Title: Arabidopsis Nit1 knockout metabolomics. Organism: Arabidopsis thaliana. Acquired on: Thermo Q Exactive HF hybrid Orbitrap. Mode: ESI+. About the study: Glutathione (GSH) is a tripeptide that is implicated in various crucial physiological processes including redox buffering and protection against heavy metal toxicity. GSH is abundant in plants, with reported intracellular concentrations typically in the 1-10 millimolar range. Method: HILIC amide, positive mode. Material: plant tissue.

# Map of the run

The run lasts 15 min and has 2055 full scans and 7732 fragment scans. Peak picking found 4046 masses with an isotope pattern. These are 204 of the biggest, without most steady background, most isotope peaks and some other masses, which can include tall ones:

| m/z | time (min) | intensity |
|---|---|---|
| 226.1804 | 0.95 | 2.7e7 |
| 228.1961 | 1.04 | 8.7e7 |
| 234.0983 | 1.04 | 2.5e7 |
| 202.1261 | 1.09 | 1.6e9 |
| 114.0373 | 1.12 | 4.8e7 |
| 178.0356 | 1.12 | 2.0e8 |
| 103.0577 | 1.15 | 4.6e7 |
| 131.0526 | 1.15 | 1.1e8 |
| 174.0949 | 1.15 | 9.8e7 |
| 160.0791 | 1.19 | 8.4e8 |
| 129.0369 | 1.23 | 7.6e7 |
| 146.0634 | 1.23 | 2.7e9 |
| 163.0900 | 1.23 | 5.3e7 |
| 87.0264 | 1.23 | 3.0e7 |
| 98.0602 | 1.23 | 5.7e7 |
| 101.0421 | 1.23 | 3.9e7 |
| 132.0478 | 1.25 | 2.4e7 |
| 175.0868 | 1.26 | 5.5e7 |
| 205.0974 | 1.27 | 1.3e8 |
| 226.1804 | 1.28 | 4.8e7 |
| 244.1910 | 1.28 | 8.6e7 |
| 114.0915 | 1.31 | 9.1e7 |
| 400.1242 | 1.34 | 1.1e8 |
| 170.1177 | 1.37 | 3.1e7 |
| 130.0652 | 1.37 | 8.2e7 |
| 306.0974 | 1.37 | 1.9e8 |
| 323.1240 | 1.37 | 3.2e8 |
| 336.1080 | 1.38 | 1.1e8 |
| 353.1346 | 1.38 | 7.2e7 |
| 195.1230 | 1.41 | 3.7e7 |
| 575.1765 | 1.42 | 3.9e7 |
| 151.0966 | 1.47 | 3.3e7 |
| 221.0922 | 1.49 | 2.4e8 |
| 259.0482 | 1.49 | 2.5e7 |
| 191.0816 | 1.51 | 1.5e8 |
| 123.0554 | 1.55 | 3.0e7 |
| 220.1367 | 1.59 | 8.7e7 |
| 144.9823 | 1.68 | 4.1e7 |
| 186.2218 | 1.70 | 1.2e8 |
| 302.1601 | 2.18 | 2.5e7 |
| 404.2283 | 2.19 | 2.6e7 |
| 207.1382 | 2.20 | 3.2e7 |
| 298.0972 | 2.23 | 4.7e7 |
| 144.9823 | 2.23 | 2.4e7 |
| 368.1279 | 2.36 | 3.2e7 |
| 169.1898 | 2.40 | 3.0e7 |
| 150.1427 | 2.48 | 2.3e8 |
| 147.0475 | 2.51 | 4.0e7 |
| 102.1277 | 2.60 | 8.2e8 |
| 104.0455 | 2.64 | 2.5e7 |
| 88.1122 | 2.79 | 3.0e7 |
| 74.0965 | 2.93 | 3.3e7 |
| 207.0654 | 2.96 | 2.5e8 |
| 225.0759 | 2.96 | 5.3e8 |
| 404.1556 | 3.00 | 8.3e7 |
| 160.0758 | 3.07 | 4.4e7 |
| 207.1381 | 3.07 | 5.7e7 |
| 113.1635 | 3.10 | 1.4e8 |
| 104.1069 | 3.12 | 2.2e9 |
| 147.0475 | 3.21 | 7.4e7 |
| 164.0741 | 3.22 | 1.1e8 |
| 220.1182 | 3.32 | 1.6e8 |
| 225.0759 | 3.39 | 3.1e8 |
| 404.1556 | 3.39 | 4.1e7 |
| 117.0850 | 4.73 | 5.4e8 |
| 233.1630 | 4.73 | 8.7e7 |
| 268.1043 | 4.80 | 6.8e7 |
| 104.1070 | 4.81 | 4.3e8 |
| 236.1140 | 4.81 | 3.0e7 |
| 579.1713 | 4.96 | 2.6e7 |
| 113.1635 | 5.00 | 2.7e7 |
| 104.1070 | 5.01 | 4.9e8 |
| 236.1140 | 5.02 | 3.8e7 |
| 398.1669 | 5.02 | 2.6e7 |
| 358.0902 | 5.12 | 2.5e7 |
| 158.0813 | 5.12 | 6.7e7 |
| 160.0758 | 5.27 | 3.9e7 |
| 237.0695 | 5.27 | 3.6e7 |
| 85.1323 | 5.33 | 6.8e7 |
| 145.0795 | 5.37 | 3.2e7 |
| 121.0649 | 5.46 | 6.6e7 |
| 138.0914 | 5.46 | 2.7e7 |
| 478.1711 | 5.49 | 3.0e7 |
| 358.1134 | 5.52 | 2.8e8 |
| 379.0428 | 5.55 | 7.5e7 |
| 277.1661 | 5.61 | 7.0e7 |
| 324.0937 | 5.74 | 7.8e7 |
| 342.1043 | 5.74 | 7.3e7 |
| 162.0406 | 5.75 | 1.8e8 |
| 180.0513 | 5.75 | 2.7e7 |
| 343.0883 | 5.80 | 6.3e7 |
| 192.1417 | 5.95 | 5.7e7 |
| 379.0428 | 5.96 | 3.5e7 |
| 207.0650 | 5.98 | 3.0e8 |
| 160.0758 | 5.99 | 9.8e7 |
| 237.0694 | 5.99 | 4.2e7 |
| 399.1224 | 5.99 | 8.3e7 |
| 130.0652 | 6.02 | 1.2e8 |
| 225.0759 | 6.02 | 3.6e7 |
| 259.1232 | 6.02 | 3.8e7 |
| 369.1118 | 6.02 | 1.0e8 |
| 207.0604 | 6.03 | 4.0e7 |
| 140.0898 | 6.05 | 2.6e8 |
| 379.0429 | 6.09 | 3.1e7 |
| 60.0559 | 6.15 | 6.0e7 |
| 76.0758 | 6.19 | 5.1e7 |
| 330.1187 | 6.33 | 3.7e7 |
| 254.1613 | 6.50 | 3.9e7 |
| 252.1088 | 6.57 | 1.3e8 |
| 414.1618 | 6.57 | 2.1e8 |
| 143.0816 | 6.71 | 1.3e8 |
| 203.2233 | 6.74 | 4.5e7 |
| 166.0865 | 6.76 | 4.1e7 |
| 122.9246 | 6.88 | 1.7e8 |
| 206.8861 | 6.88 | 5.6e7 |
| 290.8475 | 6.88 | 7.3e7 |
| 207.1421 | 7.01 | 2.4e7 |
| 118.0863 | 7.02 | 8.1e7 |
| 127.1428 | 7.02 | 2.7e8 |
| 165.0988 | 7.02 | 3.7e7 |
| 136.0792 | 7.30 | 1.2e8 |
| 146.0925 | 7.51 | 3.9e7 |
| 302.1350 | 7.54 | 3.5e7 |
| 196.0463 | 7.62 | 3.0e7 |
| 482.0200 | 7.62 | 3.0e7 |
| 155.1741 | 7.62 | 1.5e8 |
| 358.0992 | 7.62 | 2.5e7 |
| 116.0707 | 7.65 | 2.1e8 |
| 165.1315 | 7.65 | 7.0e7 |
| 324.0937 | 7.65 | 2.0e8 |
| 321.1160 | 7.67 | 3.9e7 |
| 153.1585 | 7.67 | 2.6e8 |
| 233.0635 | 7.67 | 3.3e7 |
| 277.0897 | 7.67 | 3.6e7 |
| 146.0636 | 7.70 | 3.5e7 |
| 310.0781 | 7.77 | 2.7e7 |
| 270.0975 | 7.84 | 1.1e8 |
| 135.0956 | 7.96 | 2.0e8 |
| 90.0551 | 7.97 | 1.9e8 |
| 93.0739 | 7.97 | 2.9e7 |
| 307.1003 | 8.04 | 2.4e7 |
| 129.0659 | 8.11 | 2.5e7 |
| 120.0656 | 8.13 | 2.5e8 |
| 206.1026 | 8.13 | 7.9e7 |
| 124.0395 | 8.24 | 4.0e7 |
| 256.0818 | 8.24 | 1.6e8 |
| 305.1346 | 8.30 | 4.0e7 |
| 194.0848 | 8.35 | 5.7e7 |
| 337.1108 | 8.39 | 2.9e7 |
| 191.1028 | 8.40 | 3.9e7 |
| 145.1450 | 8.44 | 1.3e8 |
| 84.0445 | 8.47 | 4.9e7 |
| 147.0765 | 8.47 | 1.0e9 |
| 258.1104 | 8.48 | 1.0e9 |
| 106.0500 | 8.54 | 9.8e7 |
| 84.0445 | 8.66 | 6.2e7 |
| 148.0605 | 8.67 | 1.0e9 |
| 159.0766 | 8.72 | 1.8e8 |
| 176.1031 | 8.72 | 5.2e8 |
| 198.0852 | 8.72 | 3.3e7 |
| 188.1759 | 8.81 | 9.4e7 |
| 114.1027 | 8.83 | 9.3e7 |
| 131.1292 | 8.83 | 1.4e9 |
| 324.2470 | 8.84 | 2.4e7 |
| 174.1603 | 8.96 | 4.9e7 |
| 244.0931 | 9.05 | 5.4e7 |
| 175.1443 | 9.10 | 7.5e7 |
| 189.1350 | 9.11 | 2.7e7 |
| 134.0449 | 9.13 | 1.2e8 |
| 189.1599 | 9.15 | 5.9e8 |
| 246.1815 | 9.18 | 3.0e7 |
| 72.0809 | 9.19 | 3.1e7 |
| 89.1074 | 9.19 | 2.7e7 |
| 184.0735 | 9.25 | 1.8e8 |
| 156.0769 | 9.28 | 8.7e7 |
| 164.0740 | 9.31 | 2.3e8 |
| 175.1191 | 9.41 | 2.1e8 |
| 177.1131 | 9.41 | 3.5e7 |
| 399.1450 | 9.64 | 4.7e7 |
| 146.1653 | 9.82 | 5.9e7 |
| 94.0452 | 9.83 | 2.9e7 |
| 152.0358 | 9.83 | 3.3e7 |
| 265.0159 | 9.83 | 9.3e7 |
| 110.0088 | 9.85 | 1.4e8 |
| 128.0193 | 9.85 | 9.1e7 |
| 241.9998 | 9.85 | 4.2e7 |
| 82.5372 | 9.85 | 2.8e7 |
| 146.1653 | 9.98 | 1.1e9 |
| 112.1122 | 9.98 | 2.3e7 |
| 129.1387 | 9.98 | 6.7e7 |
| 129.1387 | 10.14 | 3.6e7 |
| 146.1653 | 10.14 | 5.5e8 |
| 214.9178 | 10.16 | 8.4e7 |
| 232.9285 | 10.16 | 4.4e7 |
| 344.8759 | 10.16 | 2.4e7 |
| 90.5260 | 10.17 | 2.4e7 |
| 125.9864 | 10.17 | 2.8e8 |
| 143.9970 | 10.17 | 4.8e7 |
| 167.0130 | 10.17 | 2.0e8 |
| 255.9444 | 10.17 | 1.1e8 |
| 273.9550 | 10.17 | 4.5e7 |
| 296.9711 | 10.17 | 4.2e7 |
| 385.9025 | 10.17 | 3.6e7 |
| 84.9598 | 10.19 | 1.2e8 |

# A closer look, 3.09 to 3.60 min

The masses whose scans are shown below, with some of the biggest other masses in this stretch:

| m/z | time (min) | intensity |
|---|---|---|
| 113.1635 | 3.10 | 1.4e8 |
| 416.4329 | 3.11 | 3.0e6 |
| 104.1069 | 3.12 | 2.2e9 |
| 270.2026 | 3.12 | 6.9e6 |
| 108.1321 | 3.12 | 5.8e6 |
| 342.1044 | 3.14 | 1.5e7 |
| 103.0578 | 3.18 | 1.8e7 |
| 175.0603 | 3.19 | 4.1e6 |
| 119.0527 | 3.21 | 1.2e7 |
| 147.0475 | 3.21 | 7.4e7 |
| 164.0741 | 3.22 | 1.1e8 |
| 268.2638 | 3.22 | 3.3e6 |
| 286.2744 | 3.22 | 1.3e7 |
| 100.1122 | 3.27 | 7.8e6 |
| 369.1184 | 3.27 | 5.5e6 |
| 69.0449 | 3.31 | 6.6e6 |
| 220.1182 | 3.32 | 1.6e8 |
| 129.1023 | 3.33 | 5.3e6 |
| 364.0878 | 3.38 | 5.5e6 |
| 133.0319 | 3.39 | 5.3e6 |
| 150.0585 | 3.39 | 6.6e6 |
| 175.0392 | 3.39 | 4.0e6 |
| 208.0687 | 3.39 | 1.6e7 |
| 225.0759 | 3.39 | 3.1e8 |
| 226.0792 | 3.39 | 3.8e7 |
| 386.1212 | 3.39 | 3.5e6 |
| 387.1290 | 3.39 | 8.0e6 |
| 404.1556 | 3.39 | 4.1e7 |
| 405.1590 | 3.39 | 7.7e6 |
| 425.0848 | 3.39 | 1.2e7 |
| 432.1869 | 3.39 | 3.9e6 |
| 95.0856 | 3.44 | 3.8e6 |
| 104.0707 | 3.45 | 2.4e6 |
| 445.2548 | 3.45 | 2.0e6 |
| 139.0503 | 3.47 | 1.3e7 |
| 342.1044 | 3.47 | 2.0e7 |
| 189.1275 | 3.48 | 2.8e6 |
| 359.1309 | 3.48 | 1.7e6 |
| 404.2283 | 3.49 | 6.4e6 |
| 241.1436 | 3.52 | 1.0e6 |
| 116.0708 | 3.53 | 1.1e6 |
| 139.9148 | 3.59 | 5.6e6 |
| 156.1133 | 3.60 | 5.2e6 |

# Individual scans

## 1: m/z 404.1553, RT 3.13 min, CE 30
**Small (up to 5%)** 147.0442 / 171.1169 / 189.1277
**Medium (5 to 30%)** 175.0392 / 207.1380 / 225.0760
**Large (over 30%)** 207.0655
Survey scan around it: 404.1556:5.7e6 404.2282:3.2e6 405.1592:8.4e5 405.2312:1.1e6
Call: Tentatively Sinapic acid O-glucoside, COc1cc(C=CC(=O)O)cc(OC)c1OC1OC(CO)C(O)C(O)C1O or a related isomer (C17H22O10, [M+NH4]+). Estimated probability 0.52. Class: Organooxygen compounds.
Ranked candidates for C17H22O10 [M+NH4]+:
  Sinapic acid O-glucoside, COc1cc(C=CC(=O)O)cc(OC)c1OC1OC(CO)C(O)C(O)C1O: 38%
  Sinapoylhexoside, COc1cc(C=CC(=O)OC2OC(CO)C(O)C(O)C2O)cc(OC)c1O: 38%
  other: 24%
Fragment ions:
  147.0442 C9H7O2+
  175.0392 C10H7O3+
  189.1277 C13H17O+
  207.0655 C11H11O4+ loss of C6H15NO6
  207.1380 C13H19O2+ loss of C4H7NO8
  225.0760 C11H13O5+ loss of C6H13NO5

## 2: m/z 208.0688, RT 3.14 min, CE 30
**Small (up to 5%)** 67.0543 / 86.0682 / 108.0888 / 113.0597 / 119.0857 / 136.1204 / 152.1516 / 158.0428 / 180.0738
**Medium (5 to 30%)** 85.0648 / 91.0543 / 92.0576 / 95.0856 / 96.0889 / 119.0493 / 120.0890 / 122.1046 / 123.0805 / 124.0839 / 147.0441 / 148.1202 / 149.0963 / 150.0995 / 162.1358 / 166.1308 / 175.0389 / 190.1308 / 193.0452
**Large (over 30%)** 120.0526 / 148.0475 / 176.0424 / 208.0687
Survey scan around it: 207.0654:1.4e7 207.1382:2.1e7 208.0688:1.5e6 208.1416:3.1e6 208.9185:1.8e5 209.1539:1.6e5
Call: The ion is C11H11O4+. The selected precursor is its M+1 isotope peak. The spectrum may be mixed.

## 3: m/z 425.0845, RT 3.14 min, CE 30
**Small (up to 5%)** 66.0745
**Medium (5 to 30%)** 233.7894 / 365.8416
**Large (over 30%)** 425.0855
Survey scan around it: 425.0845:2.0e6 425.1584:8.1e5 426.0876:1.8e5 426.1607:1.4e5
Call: Comes out with scan 1, and the two masses fit one molecule, C17H22O10, as [M+NH4]+ there and [M+K]+ here. Without that clue: Tentative composition C20H18NaO9+. This scan alone may not settle the call.

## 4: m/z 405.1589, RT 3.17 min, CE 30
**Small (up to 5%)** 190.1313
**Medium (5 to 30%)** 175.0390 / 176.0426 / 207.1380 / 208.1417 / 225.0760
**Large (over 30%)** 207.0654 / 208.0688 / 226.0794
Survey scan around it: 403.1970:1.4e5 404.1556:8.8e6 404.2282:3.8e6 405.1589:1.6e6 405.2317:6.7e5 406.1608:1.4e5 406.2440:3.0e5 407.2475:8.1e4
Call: The ion is C17H26NO10+. The selected precursor is its M+1 isotope peak.

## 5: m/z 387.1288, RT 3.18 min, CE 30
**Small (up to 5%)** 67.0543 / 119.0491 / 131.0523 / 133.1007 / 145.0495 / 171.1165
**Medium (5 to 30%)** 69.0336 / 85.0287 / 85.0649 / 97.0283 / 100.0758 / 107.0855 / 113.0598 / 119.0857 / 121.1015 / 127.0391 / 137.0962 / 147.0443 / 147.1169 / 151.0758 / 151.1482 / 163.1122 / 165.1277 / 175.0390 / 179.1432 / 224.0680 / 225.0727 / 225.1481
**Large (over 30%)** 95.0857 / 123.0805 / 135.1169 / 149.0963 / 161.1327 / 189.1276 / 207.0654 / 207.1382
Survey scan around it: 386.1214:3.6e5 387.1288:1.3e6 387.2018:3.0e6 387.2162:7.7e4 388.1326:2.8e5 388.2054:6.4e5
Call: Appears at about the same time as scan 1, and together they fit one molecule, C17H22O10, as [M+NH4]+ there and [M+H]+ here. Going by this scan only: Tentatively Sinapoylhexoside, COc1cc(C=CC(=O)OC2OC(CO)C(O)C(O)C2O)cc(OC)c1O or a related isomer (C17H22O10, [M+H]+). Estimated probability 0.57. The spectrum may be mixed.
Fragment ions:
  69.0336 C4H5O+
  85.0287 C4H5O2+
  85.0649 C5H9O+
  95.0857 C7H11+
  97.0283 C5H5O2+
  107.0855 C8H11+
  113.0598 C6H9O2+
  119.0491 C8H7O+
  119.0857 C9H11+
  121.1015 C9H13+
  123.0805 C8H11O+
  127.0391 C6H7O3+
  133.1007 C10H13+
  135.1169 C10H15+
  137.0962 C9H13O+
  147.0443 C9H7O2+
  147.1169 C11H15+
  149.0963 C10H13O+
  151.0758 C9H11O2+
  151.1482 C11H19+
  161.1327 C12H17+
  163.1122 C11H15O+
  165.1277 C11H17O+
  171.1165 C13H15+
  175.0390 C10H7O3+
  179.1432 C12H19O+
  189.1276 C13H17O+ loss of C4H6O9
  207.0654 C11H11O4+ loss of C6H12O6
  207.1382 C13H19O2+ loss of C4H4O8
  224.0680 C11H12O5+•
  225.1481 C13H21O3+ loss of C4H2O7

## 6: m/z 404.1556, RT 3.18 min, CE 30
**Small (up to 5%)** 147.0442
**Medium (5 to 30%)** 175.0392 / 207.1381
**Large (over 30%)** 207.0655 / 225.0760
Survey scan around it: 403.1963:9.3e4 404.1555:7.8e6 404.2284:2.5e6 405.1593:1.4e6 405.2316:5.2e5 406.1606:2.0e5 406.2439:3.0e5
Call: Tentatively Sinapic acid O-glucoside, COc1cc(C=CC(=O)O)cc(OC)c1OC1OC(CO)C(O)C(O)C1O or a related isomer (C17H22O10, [M+NH4]+). Estimated probability 0.52. Class: Organooxygen compounds.
Ranked candidates for C17H22O10 [M+NH4]+:
  Sinapic acid O-glucoside, COc1cc(C=CC(=O)O)cc(OC)c1OC1OC(CO)C(O)C(O)C1O: 38%
  Sinapoylhexoside, COc1cc(C=CC(=O)OC2OC(CO)C(O)C(O)C2O)cc(OC)c1O: 38%
  other: 24%
Fragment ions:
  175.0392 C10H7O3+
  207.0655 C11H11O4+ loss of C6H15NO6
  207.1381 C13H19O2+ loss of C4H7NO8
  225.0760 C11H13O5+ loss of C6H13NO5

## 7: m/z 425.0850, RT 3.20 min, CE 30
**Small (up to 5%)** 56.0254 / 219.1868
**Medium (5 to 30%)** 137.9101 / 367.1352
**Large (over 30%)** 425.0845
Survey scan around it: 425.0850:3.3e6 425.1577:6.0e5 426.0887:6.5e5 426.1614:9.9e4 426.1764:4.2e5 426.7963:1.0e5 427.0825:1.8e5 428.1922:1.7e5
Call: Appears at about the same time as scan 1, and together they fit one molecule, C17H22O10, as [M+NH4]+ there and [M+K]+ here. The ion is then C17H22KO10+.

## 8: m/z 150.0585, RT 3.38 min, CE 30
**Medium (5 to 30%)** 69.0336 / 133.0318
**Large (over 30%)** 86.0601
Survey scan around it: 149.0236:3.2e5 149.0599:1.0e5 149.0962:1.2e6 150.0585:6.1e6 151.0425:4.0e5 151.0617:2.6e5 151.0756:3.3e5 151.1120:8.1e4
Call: C5H12NO2S+; most likely C5H11NO2S as [M+H]+. No structure assigned. Estimated probability 0.96.
Ranked candidates for C5H11NO2S [M+H]+:
  4-methylsulfinylbutanamide, CS(=O)CCCC(N)=O: 11%
  other: 89%
Fragment ions:
  69.0336 C4H5O+
  86.0601 C4H8NO+ loss of CH4OS
  133.0318 C5H9O2S+ loss of NH3

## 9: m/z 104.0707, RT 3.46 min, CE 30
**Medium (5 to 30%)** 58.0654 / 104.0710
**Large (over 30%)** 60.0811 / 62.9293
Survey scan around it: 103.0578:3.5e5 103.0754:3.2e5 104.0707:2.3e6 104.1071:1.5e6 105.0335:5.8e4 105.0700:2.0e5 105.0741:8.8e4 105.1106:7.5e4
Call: C4H10NO2+; most likely C4H9NO2 as [M+H]+. No structure assigned. Estimated probability 0.86.
Ranked candidates for C4H9NO2 [M+H]+:
  N-Ethylglycine, CCNCC(=O)O: 23%
  2-aminobutyric acid, CCC(N)C(=O)O: 11%
  Dimethylglycine, CN(C)CC(=O)O: 6%
  Methyl L-alaninate, COC(=O)C(C)N: 4%
  other: 56%
Fragment ions:
  58.0654 C3H8N+ loss of CH2O2
  60.0811 C3H10N+ loss of CO2
  104.0710 C4H10NO2+ precursor

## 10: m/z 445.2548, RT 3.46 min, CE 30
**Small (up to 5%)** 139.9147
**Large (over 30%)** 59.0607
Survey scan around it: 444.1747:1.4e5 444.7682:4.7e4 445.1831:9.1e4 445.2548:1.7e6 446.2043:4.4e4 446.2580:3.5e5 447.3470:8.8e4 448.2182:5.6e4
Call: The ion is C21H37N2O8+. Another ion of the same compound would help confirm this. Estimated probability 0.90.
Fragment ions:
  59.0607 C2H7N2+

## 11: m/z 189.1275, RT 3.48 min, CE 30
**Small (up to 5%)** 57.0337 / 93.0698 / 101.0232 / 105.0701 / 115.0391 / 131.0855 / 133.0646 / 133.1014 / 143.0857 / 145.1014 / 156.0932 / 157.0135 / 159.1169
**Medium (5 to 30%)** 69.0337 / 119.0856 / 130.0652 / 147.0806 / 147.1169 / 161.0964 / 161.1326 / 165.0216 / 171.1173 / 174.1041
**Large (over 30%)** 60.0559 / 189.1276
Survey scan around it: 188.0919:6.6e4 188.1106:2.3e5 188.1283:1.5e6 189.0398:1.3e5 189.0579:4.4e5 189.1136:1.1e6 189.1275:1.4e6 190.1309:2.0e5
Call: The ion is C13H17O+. May be an in-source fragment. The spectrum may be mixed.

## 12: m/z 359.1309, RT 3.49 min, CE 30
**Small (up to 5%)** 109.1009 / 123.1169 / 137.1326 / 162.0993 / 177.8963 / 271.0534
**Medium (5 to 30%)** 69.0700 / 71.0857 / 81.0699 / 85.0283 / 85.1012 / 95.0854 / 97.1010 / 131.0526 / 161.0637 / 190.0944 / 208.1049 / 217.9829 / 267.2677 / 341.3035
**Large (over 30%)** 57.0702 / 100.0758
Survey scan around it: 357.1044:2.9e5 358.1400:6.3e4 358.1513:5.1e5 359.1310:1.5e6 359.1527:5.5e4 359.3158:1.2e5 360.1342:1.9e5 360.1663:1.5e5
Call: The ion is C12H27N2O6S2+. Another ion of the same compound would help confirm this. Estimated probability 0.96.
Fragment ions:
  57.0702 C4H9+
  69.0700 C5H9+
  71.0857 C5H11+
  81.0699 C6H9+
  85.0283 C4H5O2+
  85.1012 C6H13+
  95.0854 C7H11+
  97.1010 C7H13+
  100.0758 C5H10NO+
  131.0526 C6H11OS+
  161.0637 C7H13O2S+ loss of C5H14N2O4S

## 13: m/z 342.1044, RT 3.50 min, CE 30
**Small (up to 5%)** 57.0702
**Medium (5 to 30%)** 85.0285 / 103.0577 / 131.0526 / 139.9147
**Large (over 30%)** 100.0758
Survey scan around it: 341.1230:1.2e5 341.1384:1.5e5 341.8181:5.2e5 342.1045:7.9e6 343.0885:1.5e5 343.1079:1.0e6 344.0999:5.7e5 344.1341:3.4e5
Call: C12H24NO6S2+; most likely C12H23NO6S2 as [M+H]+. No structure assigned. Estimated probability 0.98. Class: Organooxygen compounds.
Ranked candidates for C12H23NO6S2 [M+H]+:
  4-(methylthio)butyldesulfoglucosinolate, CSCCCCC(=NO)SC1OC(CO)C(O)C(O)C1O: 26%
  other: 74%
Fragment ions:
  85.0285 C4H5O2+
  100.0758 C5H10NO+
  103.0577 C5H11S+
  131.0526 C6H11OS+

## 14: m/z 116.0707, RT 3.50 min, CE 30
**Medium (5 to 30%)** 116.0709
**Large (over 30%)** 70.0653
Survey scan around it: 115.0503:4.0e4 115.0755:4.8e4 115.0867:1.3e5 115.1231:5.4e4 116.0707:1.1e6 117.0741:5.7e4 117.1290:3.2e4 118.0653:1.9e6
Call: C5H10NO2+; most likely C5H9NO2 as [M+H]+. No structure assigned. Estimated probability 0.74. Class: Carboxylic acids and derivatives. This scan alone may not settle the call.
Ranked candidates for C5H9NO2 [M+H]+:
  Proline, O=C(O)C1CCCN1: 32%
  other: 68%
Fragment ions:
  70.0653 C4H8N+ loss of CH2O2
  116.0709 C5H10NO2+ precursor

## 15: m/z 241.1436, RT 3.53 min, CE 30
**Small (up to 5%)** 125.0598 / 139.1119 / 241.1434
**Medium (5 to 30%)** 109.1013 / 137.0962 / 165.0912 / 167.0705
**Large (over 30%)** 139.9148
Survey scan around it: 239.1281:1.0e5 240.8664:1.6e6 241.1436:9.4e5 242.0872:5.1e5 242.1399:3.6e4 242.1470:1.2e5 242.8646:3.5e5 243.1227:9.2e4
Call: C13H21O4+; most likely C13H20O4 as [M+H]+. No structure assigned. Some main peaks are unassigned, so the spectrum may be mixed. The spectrum may be mixed.

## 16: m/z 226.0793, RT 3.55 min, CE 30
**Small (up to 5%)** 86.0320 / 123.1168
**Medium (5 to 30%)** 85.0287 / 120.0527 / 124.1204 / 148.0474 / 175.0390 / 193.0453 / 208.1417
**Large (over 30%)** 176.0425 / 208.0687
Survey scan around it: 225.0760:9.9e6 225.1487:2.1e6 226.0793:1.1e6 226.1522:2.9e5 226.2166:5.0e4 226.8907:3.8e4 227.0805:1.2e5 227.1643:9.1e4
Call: The ion is C11H13O5+. The selected precursor is its M+1 isotope peak.

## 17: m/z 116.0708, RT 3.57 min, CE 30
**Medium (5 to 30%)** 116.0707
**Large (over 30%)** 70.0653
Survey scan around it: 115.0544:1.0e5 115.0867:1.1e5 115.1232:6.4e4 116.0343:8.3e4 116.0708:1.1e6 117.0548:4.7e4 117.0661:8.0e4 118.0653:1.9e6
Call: C5H10NO2+; most likely C5H9NO2 as [M+H]+. No structure assigned. Estimated probability 0.73. Class: Carboxylic acids and derivatives. This scan alone may not settle the call.
Ranked candidates for C5H9NO2 [M+H]+:
  Proline, O=C(O)C1CCCN1: 32%
  other: 68%
Fragment ions:
  70.0653 C4H8N+ loss of CH2O2
  116.0707 C5H10NO2+ precursor

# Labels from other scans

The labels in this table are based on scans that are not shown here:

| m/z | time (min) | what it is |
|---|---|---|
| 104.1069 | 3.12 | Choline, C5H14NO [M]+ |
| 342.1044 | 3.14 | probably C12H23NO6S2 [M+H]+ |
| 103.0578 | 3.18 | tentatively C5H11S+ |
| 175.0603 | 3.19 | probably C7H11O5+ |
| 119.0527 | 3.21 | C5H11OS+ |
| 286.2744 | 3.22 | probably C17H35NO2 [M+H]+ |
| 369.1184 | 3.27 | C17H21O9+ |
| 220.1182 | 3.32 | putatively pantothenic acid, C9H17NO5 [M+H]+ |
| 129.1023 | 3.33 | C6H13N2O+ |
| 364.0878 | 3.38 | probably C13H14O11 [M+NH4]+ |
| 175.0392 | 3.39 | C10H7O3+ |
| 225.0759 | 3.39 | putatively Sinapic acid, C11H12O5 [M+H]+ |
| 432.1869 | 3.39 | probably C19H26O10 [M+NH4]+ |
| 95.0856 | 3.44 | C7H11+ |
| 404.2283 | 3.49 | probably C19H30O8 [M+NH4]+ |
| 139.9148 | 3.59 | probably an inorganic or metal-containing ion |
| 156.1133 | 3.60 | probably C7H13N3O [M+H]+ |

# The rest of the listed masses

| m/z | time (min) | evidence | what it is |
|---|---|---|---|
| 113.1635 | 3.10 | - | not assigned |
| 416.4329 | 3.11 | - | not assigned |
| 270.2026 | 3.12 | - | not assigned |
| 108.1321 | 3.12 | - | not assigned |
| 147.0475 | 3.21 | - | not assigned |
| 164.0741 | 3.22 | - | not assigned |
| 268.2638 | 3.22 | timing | probably [M+H-H2O]+ of the molecule that gives 286.2744 (C17H35NO2) |
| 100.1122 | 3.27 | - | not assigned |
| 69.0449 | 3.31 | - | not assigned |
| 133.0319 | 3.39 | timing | probably [M+H-NH3]+ of the molecule that gives 150.0585 (C5H11NO2S) |
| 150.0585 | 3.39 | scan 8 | probably C5H11NO2S [M+H]+ |
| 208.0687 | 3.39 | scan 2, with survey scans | probably an isotope peak of 207.0654 |
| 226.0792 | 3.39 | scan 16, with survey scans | probably an isotope peak of 225.0759 |
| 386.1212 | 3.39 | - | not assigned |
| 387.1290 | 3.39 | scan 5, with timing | tentatively Sinapoylhexoside or an isomer, C17H22O10 [M+H]+ (the spectrum may be mixed), though it may just be [M+H]+ of the molecule that gives 404.1556 (tentatively Sinapic acid O-glucoside or an isomer) |
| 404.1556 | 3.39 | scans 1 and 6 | tentatively Sinapic acid O-glucoside or an isomer, C17H22O10 [M+NH4]+ |
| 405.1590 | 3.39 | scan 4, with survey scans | probably an isotope peak of 404.1556 |
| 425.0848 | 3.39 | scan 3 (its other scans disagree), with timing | tentatively C20H18NaO9+, though it may just be [M+K]+ of the molecule that gives 404.1556 (tentatively Sinapic acid O-glucoside or an isomer) |
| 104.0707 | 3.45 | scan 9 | probably C4H9NO2 [M+H]+ |
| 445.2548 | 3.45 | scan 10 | probably C21H37N2O8+ |
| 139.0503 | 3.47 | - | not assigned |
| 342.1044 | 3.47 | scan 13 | probably C12H23NO6S2 [M+H]+ |
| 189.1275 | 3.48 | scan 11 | probably C13H17O+ (the spectrum may be mixed) |
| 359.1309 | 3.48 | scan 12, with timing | probably [M+NH4]+ of the molecule that gives 342.1044 (C12H23NO6S2) |
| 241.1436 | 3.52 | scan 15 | probably C13H20O4 [M+H]+ (the spectrum may be mixed) |
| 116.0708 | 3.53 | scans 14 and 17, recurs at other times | probably C5H9NO2 [M+H]+ (perhaps background, or a peak's tail) |

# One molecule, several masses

- At 3.22 min, 2 masses probably come from one molecule, C17H35NO2: 286.2744 [M+H]+ and 268.2638 [M+H-H2O]+.
- At 3.39 min, 2 masses probably come from one molecule, C5H11NO2S: 150.0585 [M+H]+ and 133.0319 [M+H-NH3]+.
- At 3.47 min, 2 masses probably come from one molecule, C12H23NO6S2: 342.1044 [M+H]+ and 359.1309 [M+NH4]+.